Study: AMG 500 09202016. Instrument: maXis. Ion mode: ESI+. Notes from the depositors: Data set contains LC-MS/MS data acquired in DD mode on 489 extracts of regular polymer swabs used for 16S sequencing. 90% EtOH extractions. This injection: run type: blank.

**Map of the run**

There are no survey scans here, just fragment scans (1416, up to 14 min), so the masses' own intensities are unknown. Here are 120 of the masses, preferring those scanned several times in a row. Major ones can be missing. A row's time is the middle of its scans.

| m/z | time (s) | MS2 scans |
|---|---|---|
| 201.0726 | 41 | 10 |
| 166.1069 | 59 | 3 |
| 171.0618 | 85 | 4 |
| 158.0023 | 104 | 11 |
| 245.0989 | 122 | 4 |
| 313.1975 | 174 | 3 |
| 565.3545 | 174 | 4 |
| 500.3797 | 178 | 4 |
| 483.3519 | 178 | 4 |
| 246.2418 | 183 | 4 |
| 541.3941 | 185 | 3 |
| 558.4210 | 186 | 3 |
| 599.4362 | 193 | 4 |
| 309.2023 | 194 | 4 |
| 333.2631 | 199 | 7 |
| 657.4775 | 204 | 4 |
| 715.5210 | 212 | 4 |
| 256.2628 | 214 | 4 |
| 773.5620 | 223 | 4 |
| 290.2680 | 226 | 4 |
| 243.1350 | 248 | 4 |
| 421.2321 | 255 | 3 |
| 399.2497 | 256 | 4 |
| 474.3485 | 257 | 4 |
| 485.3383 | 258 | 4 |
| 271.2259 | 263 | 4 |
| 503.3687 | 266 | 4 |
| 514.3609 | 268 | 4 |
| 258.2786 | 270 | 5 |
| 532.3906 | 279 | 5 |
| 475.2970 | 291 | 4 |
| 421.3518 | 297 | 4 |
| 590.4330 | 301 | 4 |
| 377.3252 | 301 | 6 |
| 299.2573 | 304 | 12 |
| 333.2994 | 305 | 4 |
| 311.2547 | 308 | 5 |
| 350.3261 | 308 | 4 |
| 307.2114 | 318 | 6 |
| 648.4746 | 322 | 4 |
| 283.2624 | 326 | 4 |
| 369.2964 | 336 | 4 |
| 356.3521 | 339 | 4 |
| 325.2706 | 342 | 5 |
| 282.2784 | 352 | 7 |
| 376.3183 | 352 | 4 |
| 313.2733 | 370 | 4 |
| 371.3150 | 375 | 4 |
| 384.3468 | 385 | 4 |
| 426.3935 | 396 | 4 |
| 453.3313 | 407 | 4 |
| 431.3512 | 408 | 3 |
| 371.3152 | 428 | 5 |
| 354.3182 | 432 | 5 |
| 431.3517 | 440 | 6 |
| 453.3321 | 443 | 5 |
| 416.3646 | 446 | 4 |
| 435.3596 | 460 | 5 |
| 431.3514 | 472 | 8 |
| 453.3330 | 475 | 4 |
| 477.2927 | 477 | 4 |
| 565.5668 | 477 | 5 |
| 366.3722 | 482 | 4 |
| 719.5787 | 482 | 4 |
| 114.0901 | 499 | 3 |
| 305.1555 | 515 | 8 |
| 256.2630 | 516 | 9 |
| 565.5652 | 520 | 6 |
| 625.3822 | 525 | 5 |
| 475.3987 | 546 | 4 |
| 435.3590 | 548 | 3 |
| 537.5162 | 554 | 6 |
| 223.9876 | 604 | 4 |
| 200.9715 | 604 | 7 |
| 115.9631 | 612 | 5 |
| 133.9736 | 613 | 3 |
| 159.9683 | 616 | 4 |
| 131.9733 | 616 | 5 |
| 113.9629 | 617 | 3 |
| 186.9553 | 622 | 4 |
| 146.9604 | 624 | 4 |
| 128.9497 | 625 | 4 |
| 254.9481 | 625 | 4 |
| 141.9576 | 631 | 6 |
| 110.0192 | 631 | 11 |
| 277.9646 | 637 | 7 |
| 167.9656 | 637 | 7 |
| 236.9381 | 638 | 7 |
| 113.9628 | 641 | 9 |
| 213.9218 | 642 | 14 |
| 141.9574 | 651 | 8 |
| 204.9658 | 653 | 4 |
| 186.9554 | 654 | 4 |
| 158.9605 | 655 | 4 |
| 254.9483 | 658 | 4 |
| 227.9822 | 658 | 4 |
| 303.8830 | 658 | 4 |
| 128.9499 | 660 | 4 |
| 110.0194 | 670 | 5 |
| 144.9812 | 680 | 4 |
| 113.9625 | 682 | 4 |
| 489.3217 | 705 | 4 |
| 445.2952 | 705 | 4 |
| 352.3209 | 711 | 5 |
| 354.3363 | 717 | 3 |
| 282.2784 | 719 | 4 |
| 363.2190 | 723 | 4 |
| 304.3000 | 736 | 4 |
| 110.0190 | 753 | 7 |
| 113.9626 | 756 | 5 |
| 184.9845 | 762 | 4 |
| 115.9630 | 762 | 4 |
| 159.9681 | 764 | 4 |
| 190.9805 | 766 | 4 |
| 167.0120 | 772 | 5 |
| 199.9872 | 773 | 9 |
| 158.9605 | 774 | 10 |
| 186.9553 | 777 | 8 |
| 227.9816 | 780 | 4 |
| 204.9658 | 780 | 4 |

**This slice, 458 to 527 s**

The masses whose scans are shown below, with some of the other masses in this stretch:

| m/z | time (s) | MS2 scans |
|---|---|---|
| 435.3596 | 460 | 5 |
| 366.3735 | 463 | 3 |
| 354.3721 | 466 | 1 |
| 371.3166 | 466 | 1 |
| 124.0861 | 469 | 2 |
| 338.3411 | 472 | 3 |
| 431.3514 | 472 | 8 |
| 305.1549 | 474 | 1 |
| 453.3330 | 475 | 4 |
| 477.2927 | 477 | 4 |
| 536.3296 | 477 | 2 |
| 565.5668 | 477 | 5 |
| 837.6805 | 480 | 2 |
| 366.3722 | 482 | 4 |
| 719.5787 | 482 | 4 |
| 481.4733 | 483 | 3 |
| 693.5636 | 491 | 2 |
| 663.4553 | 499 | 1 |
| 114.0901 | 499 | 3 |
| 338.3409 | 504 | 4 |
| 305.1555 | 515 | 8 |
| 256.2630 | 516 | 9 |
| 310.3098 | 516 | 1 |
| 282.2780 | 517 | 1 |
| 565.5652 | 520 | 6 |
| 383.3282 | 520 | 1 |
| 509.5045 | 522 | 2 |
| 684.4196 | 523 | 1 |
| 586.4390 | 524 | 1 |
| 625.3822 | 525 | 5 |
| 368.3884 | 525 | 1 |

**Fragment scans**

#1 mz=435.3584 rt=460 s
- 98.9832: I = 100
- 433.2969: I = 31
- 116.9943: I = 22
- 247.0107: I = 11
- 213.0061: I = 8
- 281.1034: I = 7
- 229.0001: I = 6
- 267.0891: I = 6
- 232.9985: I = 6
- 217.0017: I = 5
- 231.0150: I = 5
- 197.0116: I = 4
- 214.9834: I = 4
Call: Tentatively Tris(2-ethylhexyl)phosphate, CCCCC(CC)COP(=O)(OCC(CC)CCCC)OCC(CC)CCCC (C24H51O4P, [M+H]+). Class: Organic phosphoric acids and derivatives.
Fragment ions: 98.9832 H4O4P+
Chance of each structure for C24H51O4P [M+H]+: Tris(2-ethylhexyl)phosphate, CCCCC(CC)COP(=O)(OCC(CC)CCCC)OCC(CC)CCCC: 63%; dodecyl dihexyl phosphate, CCCCCCCCCCCCOP(=O)(OCCCCCC)OCCCCCC: 8%; trioctyl phosphate, CCCCCCCCOP(=O)(OCCCCCCCC)OCCCCCCCC: 6%; didodecyl hydrogen phosphate, CCCCCCCCCCCCOP(=O)(O)OCCCCCCCCCCCC: 3%; other: 20%

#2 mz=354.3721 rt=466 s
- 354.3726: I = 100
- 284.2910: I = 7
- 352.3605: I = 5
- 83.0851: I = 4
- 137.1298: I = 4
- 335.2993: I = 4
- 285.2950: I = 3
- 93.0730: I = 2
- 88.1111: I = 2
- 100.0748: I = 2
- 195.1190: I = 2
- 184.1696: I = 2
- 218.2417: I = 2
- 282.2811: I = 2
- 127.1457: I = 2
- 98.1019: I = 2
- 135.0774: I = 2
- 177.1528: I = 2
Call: Composition C23H48NO+; not identified further. This scan alone may not settle the call.

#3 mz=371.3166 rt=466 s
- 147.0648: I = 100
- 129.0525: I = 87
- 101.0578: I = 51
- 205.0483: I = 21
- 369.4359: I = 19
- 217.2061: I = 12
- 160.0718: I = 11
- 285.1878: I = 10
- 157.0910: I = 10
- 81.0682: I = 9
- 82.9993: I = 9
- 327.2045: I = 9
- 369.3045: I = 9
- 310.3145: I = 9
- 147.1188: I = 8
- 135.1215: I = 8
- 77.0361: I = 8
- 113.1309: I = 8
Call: Composition C22H43O4+; not identified further. Some main peaks are unassigned, so the spectrum may be mixed.

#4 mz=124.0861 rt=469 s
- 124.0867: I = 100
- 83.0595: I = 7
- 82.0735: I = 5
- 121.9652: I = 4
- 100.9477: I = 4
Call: Tentative composition C6H10N3+. This scan alone may not settle the call.

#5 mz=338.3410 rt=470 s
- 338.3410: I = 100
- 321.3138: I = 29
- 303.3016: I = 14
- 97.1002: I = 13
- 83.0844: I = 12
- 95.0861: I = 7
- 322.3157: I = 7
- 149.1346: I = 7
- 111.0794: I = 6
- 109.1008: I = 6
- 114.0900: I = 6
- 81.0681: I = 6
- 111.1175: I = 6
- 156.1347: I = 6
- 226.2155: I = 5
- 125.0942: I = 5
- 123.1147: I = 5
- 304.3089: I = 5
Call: C22H44NO+; most likely C22H43NO as [M+H]+. No structure assigned. Class: Fatty Acyls.
Fragment ions: 83.0844 C6H11+; 95.0861 C7H11+; 97.1002 C7H13+; 109.1008 C8H13+; 111.0794 C7H11O+; 111.1175 C8H15+; 226.2155 C14H28NO+ (C8H16 lost); 321.3138 C22H41O+ (NH3 lost); 338.3410 precursor

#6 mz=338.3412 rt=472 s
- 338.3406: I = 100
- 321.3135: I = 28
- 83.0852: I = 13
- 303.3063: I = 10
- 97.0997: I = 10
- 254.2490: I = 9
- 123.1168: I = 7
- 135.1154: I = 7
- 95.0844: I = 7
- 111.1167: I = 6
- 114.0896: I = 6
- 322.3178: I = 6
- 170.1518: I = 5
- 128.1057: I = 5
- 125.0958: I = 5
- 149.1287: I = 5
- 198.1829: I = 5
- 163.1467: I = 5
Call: C22H44NO+; most likely C22H43NO as [M+H]+. No structure assigned. Class: Fatty Acyls.
Fragment ions: 83.0852 C6H11+; 95.0844 C7H11+; 111.1167 C8H15+; 123.1168 C9H15+; 125.0958 C8H13O+; 254.2490 C16H32NO+ (C6H12 lost); 321.3135 C22H41O+ (NH3 lost); 338.3406 precursor

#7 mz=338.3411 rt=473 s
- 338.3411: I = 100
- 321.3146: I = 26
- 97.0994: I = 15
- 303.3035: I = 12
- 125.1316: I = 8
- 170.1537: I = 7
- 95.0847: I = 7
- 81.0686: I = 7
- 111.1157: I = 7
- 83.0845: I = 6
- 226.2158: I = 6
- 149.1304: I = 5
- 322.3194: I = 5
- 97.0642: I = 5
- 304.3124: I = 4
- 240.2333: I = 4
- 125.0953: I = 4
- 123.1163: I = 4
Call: C22H44NO+; most likely C22H43NO as [M+H]+. No structure assigned. Class: Fatty Acyls.
Fragment ions: 83.0845 C6H11+; 95.0847 C7H11+; 97.0642 C6H9O+; 111.1157 C8H15+; 123.1163 C9H15+; 125.0953 C8H13O+; 125.1316 C9H17+; 170.1537 C10H20NO+ (C12H24 lost); 226.2158 C14H28NO+ (C8H16 lost); 240.2333 C15H30NO+ (C7H14 lost); 303.3035 C22H39+ (H2O + NH3 lost); 321.3146 C22H41O+ (NH3 lost); 338.3411 precursor

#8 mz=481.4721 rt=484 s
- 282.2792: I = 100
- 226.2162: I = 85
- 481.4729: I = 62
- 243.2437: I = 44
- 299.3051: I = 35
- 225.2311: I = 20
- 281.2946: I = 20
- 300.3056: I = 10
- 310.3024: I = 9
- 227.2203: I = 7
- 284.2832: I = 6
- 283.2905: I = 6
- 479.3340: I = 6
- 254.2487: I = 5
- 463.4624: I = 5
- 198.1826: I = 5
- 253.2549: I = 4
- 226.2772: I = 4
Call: C30H61N2O2+; most likely C30H60N2O2 as [M+H]+. No structure assigned.
Fragment ions: 225.2311 C14H29N2+; 226.2162 C14H28NO+; 243.2437 C14H31N2O+; 254.2487 C16H32NO+; 281.2946 C18H37N2+; 282.2792 C18H36NO+ (C12H25NO lost); 299.3051 C18H39N2O+ (C12H22O lost); 463.4624 C30H59N2O+ (H2O lost); 481.4729 precursor
Chance of each structure for C30H60N2O2 [M+H]+: CCCCCCCCCCCCCCCC(=O)NCCNC(=O)CCCCCCCCCCC (in silico): 18%; other: 82%

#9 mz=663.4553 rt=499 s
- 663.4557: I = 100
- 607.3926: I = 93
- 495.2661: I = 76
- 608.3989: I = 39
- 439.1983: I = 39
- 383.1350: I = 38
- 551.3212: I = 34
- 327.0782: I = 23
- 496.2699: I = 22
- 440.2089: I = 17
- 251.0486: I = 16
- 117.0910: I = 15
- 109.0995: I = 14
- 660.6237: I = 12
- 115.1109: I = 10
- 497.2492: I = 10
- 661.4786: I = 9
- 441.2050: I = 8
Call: Tentative: Tris(2,4-di-tert-butylphenyl)phosphate (C42H63O4P, [M+H]+), CC(C)(C)c1ccc(OP(=O)(Oc2ccc(C(C)(C)C)cc2C(C)(C)C)Oc2ccc(C(C)(C)C)cc2C(C)(C)C)c(C(C)(C)C)c1, or a close isomer. (Organic acids and derivatives > Organic phosphoric acids and derivatives).
Fragment ions: 440.2089 C26H33O4P+•; 495.2661 C30H40O4P+ (C12H24 lost); 607.3926 C38H56O4P+ (C4H8 lost); 663.4557 precursor

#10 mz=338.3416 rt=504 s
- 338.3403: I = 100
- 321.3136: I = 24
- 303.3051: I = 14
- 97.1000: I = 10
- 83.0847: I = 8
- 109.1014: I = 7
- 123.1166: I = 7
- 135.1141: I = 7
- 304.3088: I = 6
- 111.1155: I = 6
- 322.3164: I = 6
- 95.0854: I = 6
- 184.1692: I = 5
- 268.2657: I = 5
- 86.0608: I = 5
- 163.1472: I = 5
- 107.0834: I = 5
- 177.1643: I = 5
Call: C22H44NO+; most likely C22H43NO as [M+H]+. No structure assigned. Class: Fatty Acyls.
Fragment ions: 83.0847 C6H11+; 86.0608 C4H8NO+; 95.0854 C7H11+; 97.1000 C7H13+; 109.1014 C8H13+; 123.1166 C9H15+; 163.1472 C12H19+; 177.1643 C13H21+; 184.1692 C11H22NO+ (C11H22 lost); 303.3051 C22H39+ (H2O + NH3 lost); 321.3136 C22H41O+ (NH3 lost); 338.3403 precursor

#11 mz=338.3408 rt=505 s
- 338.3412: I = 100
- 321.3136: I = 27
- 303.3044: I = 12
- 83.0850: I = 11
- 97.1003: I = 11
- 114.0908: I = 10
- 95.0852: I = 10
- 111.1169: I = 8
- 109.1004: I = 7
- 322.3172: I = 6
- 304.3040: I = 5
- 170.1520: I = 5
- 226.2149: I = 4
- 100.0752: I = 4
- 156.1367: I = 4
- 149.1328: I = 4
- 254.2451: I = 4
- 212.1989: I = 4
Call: C22H44NO+; most likely C22H43NO as [M+H]+. No structure assigned. Class: Fatty Acyls.
Fragment ions: 83.0850 C6H11+; 95.0852 C7H11+; 97.1003 C7H13+; 100.0752 C5H10NO+; 109.1004 C8H13+; 111.1169 C8H15+; 114.0908 C6H12NO+; 149.1328 C11H17+; 226.2149 C14H28NO+ (C8H16 lost); 303.3044 C22H39+ (H2O + NH3 lost); 321.3136 C22H41O+ (NH3 lost); 338.3412 precursor

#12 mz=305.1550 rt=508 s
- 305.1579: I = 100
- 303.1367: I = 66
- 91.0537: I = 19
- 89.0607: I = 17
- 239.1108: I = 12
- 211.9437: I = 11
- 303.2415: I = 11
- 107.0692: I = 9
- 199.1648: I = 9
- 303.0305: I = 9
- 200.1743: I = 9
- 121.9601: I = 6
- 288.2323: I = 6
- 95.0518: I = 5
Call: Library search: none. No confident formula. Fragments with one fitting formula: 107.0692 C4H11O3+, 91.0537 C7H7+.

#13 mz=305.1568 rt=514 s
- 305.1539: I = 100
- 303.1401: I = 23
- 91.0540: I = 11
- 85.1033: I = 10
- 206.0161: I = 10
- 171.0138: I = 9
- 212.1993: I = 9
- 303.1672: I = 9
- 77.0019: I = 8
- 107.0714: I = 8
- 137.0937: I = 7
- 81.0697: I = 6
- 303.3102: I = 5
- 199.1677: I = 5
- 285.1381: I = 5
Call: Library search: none. No confident formula. Fragments with one fitting formula: 91.0540 C7H7+, 81.0697 C6H9+.

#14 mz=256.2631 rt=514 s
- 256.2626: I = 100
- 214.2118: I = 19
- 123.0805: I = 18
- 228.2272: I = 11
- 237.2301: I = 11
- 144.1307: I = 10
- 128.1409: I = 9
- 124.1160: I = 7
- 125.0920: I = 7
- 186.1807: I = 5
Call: Composition C16H34NO+; not identified further. This scan alone may not settle the call.

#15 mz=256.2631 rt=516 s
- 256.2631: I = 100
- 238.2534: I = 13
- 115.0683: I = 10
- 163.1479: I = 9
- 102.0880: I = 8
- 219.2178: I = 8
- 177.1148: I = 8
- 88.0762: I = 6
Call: Tentative composition C16H34NO+.

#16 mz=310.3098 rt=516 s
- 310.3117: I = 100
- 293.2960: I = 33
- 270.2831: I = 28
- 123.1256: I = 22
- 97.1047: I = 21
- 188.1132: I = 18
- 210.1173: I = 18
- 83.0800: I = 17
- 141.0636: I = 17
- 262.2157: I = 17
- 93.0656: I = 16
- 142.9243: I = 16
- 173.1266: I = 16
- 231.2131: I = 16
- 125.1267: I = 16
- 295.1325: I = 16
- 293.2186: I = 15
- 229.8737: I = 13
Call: Composition C20H40NO+; not identified further. May be an in-source fragment. Some main peaks are unassigned, so the spectrum may be mixed.

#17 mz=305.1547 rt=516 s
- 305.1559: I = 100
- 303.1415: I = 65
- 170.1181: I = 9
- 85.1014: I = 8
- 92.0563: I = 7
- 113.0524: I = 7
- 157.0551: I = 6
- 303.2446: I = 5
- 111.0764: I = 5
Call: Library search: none. No confident formula. Fragments with one fitting formula: 170.1181 C9H16NO2+, 85.1014 C6H13+.

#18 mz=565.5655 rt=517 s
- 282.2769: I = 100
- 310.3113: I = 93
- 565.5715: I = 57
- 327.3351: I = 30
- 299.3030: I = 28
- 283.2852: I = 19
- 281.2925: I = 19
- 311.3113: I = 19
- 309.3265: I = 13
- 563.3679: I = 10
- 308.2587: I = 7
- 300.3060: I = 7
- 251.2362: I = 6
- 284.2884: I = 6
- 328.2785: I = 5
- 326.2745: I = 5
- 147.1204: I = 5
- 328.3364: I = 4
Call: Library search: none. Candidate ion formulas, none certain: C36H73N2O2+ 0.39.

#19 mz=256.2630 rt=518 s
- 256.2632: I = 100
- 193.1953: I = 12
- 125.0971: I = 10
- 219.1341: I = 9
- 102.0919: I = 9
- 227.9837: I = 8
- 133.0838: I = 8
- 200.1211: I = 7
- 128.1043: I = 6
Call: Tentative composition C16H34NO+.

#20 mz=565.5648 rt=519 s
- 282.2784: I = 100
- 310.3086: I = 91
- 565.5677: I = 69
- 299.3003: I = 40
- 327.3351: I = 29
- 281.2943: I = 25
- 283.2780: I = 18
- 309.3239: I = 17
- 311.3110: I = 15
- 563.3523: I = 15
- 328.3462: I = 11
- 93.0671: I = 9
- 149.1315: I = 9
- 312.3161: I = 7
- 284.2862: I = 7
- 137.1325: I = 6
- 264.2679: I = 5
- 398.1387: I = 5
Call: Likely N-[2-(hexadecanoylamino)ethyl]octadecanamide, CCCCCCCCCCCCCCCCCC(=O)NCCNC(=O)CCCCCCCCCCCCCCC or a close isomer (C36H72N2O2, [M+H]+).
Fragment ions: 137.1325 C10H17+; 149.1315 C11H17+; 264.2679 C18H34N+; 281.2943 C18H37N2+; 282.2784 C18H36NO+; 310.3086 C20H40NO+; 327.3351 C20H43N2O+; 565.5677 precursor

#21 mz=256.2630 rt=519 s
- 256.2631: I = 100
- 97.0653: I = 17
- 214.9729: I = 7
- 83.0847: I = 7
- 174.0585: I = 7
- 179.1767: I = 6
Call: Composition C16H34NO+; not identified further.
Fragment ions: 83.0847 C6H11+ (C10H23NO lost); 97.0653 C6H9O+; 256.2631 precursor

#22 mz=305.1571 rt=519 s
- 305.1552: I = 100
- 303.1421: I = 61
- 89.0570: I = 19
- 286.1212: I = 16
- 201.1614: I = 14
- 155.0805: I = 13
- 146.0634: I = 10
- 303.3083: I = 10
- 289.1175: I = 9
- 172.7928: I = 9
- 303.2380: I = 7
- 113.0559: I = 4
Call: Tentative composition C12H26NaO7+.

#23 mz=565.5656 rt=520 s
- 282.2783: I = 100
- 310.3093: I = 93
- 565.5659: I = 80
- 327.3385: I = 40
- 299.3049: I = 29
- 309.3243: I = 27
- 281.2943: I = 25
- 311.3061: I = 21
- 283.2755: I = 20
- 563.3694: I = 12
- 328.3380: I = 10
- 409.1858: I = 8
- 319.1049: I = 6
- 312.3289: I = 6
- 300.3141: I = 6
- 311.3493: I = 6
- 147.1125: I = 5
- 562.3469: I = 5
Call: Likely N-[2-(hexadecanoylamino)ethyl]octadecanamide, CCCCCCCCCCCCCCCCCC(=O)NCCNC(=O)CCCCCCCCCCCCCCC or a close isomer (C36H72N2O2, [M+H]+).
Fragment ions: 147.1125 C6H15N2O2+; 281.2943 C18H37N2+; 282.2783 C18H36NO+; 283.2755 C17H35N2O+; 299.3049 C18H39N2O+; 309.3243 C20H41N2+; 310.3093 C20H40NO+; 311.3061 C19H39N2O+; 327.3385 C20H43N2O+; 565.5659 precursor

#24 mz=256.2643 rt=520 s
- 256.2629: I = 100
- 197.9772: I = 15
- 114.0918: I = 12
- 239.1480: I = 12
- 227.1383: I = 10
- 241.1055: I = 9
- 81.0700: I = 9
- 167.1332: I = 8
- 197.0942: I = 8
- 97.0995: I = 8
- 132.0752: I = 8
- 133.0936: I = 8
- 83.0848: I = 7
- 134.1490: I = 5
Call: Tentative composition C16H34NO+. This scan alone may not settle the call.

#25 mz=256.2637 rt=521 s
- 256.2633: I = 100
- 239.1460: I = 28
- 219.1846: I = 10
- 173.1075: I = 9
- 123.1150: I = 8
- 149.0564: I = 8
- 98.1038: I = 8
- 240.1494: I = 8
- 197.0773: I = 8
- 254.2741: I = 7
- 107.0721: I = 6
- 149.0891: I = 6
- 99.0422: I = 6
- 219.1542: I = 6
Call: Composition C16H34NO+; not identified further. This scan alone may not settle the call.

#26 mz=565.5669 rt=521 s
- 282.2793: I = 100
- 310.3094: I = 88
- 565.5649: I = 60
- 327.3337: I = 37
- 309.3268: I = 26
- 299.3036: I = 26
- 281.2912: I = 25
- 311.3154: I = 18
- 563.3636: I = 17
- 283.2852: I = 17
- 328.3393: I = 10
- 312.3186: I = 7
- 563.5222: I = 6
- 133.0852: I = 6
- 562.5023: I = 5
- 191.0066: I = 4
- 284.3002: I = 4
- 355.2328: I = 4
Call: C36H73N2O2+; most likely C36H72N2O2 as [M+H]+. No structure assigned. This scan alone may not settle the call.
Fragment ions: 282.2793 C18H36NO+; 299.3036 C18H39N2O+; 309.3268 C20H41N2+; 310.3094 C20H40NO+; 565.5649 precursor
Chance of each structure for C36H72N2O2 [M+H]+: N-[2-(hexadecanoylamino)ethyl]octadecanamide, CCCCCCCCCCCCCCCCCC(=O)NCCNC(=O)CCCCCCCCCCCCCCC: 15%; N-[4-(hexadecanoylamino)butyl]hexadecanamide, CCCCCCCCCCCCCCCC(=O)NCCCCNC(=O)CCCCCCCCCCCCCCC: 10%; other: 75%

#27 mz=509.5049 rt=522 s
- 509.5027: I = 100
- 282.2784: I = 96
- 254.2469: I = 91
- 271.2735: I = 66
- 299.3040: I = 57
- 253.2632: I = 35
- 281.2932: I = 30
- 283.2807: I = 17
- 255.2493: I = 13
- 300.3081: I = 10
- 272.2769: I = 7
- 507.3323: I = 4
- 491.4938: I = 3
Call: C32H65N2O2+; most likely C32H64N2O2 as [M+H]+. No structure assigned. Class: Fatty Acyls.
Fragment ions: 253.2632 C16H33N2+; 254.2469 C16H32NO+; 271.2735 C16H35N2O+; 281.2932 C18H37N2+; 282.2784 C18H36NO+; 299.3040 C18H39N2O+; 509.5027 precursor
Chance of each structure for C32H64N2O2 [M+H]+: N-[2-(tetradecanoylamino)ethyl]hexadecanamide, CCCCCCCCCCCCCCCC(=O)NCCNC(=O)CCCCCCCCCCCCC: 50%; other: 50%

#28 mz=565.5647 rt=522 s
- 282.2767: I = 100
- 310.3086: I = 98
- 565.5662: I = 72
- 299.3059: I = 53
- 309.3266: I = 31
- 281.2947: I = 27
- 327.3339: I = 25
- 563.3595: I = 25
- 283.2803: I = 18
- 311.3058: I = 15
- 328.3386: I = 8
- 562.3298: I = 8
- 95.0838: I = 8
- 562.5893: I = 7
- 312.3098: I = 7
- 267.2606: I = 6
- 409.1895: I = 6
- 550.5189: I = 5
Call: C36H73N2O2+; most likely C36H72N2O2 as [M+H]+. No structure assigned. This scan alone may not settle the call.
Fragment ions: 281.2947 C18H37N2+; 299.3059 C18H39N2O+; 309.3266 C20H41N2+; 310.3086 C20H40NO+; 311.3058 C19H39N2O+; 565.5662 precursor
Chance of each structure for C36H72N2O2 [M+H]+: N-[2-(hexadecanoylamino)ethyl]octadecanamide, CCCCCCCCCCCCCCCCCC(=O)NCCNC(=O)CCCCCCCCCCCCCCC: 15%; N-[4-(hexadecanoylamino)butyl]hexadecanamide, CCCCCCCCCCCCCCCC(=O)NCCCCNC(=O)CCCCCCCCCCCCCCC: 10%; other: 75%

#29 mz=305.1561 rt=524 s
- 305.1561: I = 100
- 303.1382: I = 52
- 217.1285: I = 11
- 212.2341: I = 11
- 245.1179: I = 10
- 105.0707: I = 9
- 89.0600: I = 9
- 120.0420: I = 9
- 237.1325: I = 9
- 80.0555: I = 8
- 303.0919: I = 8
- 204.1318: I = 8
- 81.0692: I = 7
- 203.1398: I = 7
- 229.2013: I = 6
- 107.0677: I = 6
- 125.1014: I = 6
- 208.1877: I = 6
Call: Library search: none. No confident formula. Fragments with one fitting formula: 105.0707 C8H9+, 89.0600 C4H9O2+, 81.0692 C6H9+.

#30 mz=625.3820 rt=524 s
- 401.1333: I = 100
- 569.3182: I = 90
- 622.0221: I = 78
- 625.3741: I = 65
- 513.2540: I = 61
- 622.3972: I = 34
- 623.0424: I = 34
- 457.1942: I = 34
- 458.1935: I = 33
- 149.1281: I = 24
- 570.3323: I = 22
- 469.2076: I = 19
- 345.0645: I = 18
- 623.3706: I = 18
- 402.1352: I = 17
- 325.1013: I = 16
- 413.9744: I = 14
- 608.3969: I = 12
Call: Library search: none. No confident formula. Mass differences fit C4H8 to 569.3182. Fragments with one fitting formula: 149.1281 C6H17N2O2+.

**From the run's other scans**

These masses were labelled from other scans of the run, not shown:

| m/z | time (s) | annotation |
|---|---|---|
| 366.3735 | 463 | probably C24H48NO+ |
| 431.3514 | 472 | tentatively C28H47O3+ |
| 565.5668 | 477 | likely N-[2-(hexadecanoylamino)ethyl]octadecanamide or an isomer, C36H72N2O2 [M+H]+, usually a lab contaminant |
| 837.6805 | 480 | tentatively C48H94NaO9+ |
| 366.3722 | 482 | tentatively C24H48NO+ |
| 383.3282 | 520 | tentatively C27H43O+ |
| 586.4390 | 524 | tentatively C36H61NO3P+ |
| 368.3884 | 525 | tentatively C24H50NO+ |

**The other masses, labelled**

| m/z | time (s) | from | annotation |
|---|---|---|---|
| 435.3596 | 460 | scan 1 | tentatively Tris(2-ethylhexyl)phosphate, C24H51O4P [M+H]+, usually a lab contaminant |
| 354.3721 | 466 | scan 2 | probably C23H48NO+ |
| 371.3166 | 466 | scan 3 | probably C22H43O4+ (the spectrum may be mixed) |
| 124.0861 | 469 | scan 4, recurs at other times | tentatively C6H10N3+ (perhaps background, or a peak's tail) |
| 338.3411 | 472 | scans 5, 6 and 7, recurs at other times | probably C22H43NO [M+H]+ (perhaps background, or a peak's tail) |
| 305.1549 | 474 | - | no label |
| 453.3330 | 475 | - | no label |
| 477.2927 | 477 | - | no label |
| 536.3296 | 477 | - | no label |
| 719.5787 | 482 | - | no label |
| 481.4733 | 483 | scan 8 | probably C30H60N2O2 [M+H]+ |
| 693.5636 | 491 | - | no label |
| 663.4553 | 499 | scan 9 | tentatively Tris(2,4-di-tert-butylphenyl)phosphate or an isomer, C42H63O4P [M+H]+, usually a lab contaminant |
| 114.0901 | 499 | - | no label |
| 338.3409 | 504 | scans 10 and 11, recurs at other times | probably C22H43NO [M+H]+ (perhaps background, or a peak's tail) |
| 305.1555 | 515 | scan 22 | tentatively C12H26NaO7+ |
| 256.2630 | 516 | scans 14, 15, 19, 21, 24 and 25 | probably C16H34NO+ |
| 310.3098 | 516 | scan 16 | probably C20H40NO+ (the spectrum may be mixed) |
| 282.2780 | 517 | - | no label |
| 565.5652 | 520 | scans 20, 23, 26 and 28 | likely N-[2-(hexadecanoylamino)ethyl]octadecanamide or an isomer, C36H72N2O2 [M+H]+, usually a lab contaminant |
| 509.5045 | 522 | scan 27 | probably C32H64N2O2 [M+H]+ |
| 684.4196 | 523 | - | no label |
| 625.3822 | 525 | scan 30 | no label |